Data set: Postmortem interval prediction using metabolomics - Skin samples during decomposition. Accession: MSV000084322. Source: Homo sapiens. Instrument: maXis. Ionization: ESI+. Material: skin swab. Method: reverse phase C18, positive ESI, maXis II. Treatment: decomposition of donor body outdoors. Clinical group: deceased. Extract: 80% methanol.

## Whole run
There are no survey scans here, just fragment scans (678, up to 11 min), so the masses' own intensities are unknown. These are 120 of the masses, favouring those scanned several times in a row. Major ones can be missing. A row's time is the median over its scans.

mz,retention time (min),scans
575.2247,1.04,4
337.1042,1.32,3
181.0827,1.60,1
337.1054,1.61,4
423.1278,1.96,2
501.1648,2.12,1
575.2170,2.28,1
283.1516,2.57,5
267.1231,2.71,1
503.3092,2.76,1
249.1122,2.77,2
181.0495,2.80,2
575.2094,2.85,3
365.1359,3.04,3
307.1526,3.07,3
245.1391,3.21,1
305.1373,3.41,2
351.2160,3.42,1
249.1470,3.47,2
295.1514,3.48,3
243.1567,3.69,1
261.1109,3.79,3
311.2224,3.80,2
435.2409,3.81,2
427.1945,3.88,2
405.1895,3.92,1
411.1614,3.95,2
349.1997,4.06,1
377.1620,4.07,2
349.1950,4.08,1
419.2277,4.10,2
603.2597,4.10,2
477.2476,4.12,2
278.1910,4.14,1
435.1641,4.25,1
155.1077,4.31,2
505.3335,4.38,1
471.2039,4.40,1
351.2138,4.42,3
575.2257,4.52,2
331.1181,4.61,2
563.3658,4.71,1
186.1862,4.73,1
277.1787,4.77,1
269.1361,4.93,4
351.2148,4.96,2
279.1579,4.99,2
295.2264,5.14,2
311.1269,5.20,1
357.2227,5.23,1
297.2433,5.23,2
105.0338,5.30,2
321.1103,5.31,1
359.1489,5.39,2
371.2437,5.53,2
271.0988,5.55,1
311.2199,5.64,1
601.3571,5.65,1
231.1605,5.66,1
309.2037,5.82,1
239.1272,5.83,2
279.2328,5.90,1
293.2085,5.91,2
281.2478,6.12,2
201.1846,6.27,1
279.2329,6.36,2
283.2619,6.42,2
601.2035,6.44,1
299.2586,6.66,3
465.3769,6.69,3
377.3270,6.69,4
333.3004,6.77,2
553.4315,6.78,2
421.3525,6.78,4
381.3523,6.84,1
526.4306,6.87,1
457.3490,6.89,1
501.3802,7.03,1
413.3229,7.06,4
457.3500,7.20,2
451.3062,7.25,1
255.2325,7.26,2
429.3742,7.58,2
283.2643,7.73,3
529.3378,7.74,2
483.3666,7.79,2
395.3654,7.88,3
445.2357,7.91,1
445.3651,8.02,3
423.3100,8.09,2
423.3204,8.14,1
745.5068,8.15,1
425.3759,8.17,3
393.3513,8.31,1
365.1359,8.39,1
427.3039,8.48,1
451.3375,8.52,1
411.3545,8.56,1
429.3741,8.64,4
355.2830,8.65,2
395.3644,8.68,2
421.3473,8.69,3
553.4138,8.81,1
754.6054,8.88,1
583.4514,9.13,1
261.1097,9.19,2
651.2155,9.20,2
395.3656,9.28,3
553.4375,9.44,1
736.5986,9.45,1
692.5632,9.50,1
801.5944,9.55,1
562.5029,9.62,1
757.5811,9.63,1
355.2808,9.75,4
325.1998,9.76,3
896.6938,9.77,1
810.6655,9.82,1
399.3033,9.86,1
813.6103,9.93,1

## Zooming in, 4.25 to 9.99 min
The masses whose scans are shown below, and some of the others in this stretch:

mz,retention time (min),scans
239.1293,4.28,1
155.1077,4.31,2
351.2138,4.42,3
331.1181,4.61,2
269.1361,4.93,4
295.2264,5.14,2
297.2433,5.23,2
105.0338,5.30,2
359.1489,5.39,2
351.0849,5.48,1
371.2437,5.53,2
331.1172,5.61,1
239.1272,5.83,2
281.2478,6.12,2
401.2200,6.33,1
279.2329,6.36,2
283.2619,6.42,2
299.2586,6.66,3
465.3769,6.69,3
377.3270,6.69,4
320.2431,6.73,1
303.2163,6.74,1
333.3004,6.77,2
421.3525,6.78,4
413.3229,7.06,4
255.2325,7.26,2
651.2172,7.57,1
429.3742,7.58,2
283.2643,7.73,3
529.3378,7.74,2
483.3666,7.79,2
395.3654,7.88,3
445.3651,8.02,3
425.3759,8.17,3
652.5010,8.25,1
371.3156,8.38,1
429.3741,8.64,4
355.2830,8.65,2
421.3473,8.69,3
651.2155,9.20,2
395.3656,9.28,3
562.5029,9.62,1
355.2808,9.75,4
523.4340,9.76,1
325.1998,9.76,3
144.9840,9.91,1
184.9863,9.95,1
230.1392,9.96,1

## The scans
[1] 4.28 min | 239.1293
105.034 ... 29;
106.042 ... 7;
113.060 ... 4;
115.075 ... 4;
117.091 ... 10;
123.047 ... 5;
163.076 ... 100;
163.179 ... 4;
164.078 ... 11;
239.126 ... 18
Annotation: Ion C13H19O4+, likely [M+H]+ of C13H18O4; structure open. Likely class: Benzene and substituted derivatives.
Fragment ions:
- 105.034: C7H5O+
- 113.060: C6H9O2+
- 117.091: C6H13O2+
- 163.076: C10H11O2+ (loss of C3H8O2)
- 239.126: precursor

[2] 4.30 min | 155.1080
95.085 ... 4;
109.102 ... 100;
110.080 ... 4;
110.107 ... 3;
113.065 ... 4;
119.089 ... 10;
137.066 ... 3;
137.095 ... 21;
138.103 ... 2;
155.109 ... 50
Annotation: Ion C9H15O2+, likely [M+H]+ of C9H14O2; structure open.
Chance of each structure for C9H14O2 [M+H]+:
- 43% 2-nonen-4-olide, CCCCCC1C=CC(=O)O1
- 5% 2-butan-2-yl-2,3-dihydropyran-6-one, CCC(C)C1CC=CC(=O)O1
- 3% 2-butyl-3-methyl-2H-furan-5-one, CCCCC1OC(=O)C=C1C
- 49% none of these
Fragment ions:
- 95.085: C7H11+ (loss of C2H4O2)
- 109.102: C8H13+ (loss of CH2O2)
- 137.095: C9H13O+ (loss of H2O)
- 155.109: precursor

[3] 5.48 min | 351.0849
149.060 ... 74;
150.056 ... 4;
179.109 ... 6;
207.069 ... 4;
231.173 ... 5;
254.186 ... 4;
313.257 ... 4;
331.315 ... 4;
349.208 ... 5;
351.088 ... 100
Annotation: Formula candidates: C12H19N2O8S+ 0.10. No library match.

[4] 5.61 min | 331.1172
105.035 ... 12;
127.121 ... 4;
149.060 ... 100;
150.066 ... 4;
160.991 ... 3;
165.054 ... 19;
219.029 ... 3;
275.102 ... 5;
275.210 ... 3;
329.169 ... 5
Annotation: Ion C18H19O6+, likely [M+H]+ of C18H18O6; structure open. Likely class: Benzene and substituted derivatives.
Chance of each structure for C18H18O6 [M+H]+:
- 8% O=C(OCCOCCOC(=O)c1ccc(O)cc1)c1ccccc1 (in silico)
- 5% O=C(OCCOCCOC(=O)c1ccccc1O)c1ccccc1 (in silico)
- 87% none of these
Fragment ions:
- 105.035: C7H5O+
- 149.060: C9H9O2+
- 165.054: C9H9O3+

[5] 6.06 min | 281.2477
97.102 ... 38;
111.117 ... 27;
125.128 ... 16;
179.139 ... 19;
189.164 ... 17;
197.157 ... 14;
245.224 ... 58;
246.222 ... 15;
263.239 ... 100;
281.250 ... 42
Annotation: Composition C18H33O2+; not identified further. Likely class: Fatty Acyls.
Fragment ions:
- 97.102: C7H13+
- 111.117: C8H15+
- 245.224: C18H29+ (loss of 2 H2O)
- 263.239: C18H31O+ (loss of H2O)
- 281.250: precursor

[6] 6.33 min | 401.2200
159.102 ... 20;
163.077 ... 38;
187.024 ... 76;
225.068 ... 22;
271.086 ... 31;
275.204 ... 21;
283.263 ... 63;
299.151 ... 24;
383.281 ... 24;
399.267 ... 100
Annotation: Best ion formula, uncertain: C20H33O8+. A better scan would help confirm this. Some main peaks are unassigned, so the spectrum may be mixed.

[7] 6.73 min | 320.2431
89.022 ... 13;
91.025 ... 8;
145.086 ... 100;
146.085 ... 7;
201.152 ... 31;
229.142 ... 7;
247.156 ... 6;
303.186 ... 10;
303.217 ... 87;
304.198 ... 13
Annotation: Composition C16H34NO5+; not identified further.
Fragment ions:
- 89.022: C3H5O3+
- 145.086: C7H13O3+
- 247.156: C12H23O5+ (loss of C4H11N)
- 303.217: C16H31O5+ (loss of NH3)

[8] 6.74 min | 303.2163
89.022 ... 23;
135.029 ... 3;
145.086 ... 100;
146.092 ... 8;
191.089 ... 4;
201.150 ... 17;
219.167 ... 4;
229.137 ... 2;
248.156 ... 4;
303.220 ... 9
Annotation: Ion C16H31O5+, likely [M+H]+ of C16H30O5; structure open. Likely class: Fatty Acyls.
Chance of each structure for C16H30O5 [M+H]+:
- 50% dibutyl 2-butoxybutanedioate, CCCCOC(=O)CC(OCCCC)C(=O)OCCCC
- 15% bis(2-methylpropyl) 2-(2-methylpropoxy)butanedioate, CC(C)COC(=O)CC(OCC(C)C)C(=O)OCC(C)C
- 35% none of these
Fragment ions:
- 89.022: C3H5O3+
- 145.086: C7H13O3+
- 201.150: C11H21O3+
- 303.220: precursor

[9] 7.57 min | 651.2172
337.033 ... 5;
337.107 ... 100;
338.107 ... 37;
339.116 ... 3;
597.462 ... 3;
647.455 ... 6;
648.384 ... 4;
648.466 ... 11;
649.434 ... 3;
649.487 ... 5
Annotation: Composition C36H36NaO10+; not identified further.

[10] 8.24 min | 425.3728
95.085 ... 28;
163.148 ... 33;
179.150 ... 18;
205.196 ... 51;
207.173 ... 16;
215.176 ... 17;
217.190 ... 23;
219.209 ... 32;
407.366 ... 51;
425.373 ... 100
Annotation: Formula C25H48N2O3 ([M+H]+), rings plus double bonds: 3. No structure assigned.
Fragment ions:
- 95.085: C7H11+
- 163.148: C12H19+
- 205.196: C15H25+
- 207.173: C14H23O+
- 215.176: C11H23N2O2+
- 217.190: C11H25N2O2+
- 219.209: C16H27+
- 407.366: C25H47N2O2+ (loss of H2O)
- 425.373: precursor

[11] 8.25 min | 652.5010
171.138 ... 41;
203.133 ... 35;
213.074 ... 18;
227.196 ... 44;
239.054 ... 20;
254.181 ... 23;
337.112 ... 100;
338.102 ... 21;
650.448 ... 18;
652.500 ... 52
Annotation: Best ion formula, uncertain: C34H70NO10+. A better scan would help confirm this.

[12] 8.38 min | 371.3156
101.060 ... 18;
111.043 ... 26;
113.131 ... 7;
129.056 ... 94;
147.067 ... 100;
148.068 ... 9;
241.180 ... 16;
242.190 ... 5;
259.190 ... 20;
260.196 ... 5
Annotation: Level 3: C22H42O4 | [M+H]+ | Di(2-ethylhexyl) adipate or isomer | CCCCC(CC)COC(=O)CCCCC(=O)OCC(CC)CCCC. Belongs to Fatty Acyls.
Fragment ions:
- 101.060: C5H9O2+
- 111.043: C6H7O2+
- 129.056: C6H9O3+
- 147.067: C6H11O4+
- 241.180: C14H25O3+
- 259.190: C14H27O4+

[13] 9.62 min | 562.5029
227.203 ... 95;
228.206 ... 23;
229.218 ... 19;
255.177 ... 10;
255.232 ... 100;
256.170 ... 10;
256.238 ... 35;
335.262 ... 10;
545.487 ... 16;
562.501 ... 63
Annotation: [M+NH4]+ of C32H64O6; probably 2-[2-[2-(2-dodecoxyethoxy)ethoxy]ethoxy]ethyl dodecanoate, CCCCCCCCCCCCOCCOCCOCCOCCOC(=O)CCCCCCCCCCC or a near isomer. A better scan would help confirm this.
Fragment ions:
- 227.203: C14H27O2+
- 229.218: C14H29O2+
- 255.232: C16H31O2+
- 562.501: precursor

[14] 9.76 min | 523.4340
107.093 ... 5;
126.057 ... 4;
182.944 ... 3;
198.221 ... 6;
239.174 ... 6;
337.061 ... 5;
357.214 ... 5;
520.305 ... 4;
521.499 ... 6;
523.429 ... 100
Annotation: Best ion formula, uncertain: C30H60NaO5+. This ion alone may not settle the call.

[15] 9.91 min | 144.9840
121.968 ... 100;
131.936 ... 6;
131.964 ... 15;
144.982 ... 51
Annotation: Best ion formula, uncertain: C5H2N2NaS+. Some main peaks are unassigned, so the spectrum may be mixed.

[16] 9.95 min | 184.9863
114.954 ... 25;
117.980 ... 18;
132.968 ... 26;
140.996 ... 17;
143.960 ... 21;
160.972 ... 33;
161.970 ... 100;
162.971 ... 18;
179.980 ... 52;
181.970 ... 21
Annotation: Reads as inorganic or metal-containing ion. A better scan would help confirm this.

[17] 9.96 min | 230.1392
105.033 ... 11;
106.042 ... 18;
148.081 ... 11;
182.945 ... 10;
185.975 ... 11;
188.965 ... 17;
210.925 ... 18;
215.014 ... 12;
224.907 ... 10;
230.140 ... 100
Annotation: Best ion formula, uncertain: C12H16N5+. This ion alone may not settle the call.

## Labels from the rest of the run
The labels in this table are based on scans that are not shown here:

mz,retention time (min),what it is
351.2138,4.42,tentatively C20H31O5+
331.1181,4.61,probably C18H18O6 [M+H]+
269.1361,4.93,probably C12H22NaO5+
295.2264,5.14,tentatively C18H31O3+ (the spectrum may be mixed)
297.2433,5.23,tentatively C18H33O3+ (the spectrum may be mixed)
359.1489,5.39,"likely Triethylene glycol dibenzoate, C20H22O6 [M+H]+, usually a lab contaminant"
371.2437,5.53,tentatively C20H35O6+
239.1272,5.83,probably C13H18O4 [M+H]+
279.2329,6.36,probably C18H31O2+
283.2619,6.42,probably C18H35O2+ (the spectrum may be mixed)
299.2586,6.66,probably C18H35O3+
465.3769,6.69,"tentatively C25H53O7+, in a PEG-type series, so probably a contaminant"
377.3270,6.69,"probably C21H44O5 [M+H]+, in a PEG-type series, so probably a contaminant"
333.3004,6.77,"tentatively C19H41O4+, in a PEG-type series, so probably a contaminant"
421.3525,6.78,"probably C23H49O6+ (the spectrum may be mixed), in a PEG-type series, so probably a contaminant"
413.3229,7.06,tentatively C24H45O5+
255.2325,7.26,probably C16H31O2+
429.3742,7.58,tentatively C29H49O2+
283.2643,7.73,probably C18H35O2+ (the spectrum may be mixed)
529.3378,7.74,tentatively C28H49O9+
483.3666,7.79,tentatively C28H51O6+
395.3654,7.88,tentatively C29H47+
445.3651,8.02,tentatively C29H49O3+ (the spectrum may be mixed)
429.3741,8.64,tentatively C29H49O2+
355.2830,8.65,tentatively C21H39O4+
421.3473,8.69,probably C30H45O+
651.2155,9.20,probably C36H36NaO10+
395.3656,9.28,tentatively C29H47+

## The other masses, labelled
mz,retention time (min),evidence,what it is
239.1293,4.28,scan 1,probably C13H18O4 [M+H]+
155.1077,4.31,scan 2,probably C9H14O2 [M+H]+
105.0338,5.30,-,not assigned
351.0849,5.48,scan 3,not assigned
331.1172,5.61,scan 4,probably C18H18O6 [M+H]+
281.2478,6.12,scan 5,C18H33O2+
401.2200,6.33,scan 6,tentatively C20H33O8+ (the spectrum may be mixed)
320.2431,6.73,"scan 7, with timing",probably [M+NH4]+ of the molecule that gives 303.2163 (C16H30O5)
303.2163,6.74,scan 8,probably C16H30O5 [M+H]+
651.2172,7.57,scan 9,C36H36NaO10+
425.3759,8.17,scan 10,probably C25H48N2O3 [M+H]+
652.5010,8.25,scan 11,tentatively C34H70NO10+
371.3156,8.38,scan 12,"tentatively Di(2-ethylhexyl) adipate or an isomer, C22H42O4 [M+H]+, usually a lab contaminant"
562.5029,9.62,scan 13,"likely 2-[2-[2-(2-dodecoxyethoxy)ethoxy]ethoxy]ethyl dodecanoate or an isomer, C32H64O6 [M+NH4]+, usually a lab contaminant"
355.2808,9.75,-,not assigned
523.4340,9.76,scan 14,tentatively C30H60NaO5+
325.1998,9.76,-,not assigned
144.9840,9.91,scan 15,tentatively C5H2N2NaS+ (the spectrum may be mixed)
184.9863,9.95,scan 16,probably an inorganic or metal-containing ion
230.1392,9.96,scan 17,tentatively C12H16N5+

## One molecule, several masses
- At 6.74 min, 2 masses probably come from one molecule, C16H30O5: 303.2163 [M+H]+ and 320.2431 [M+NH4]+.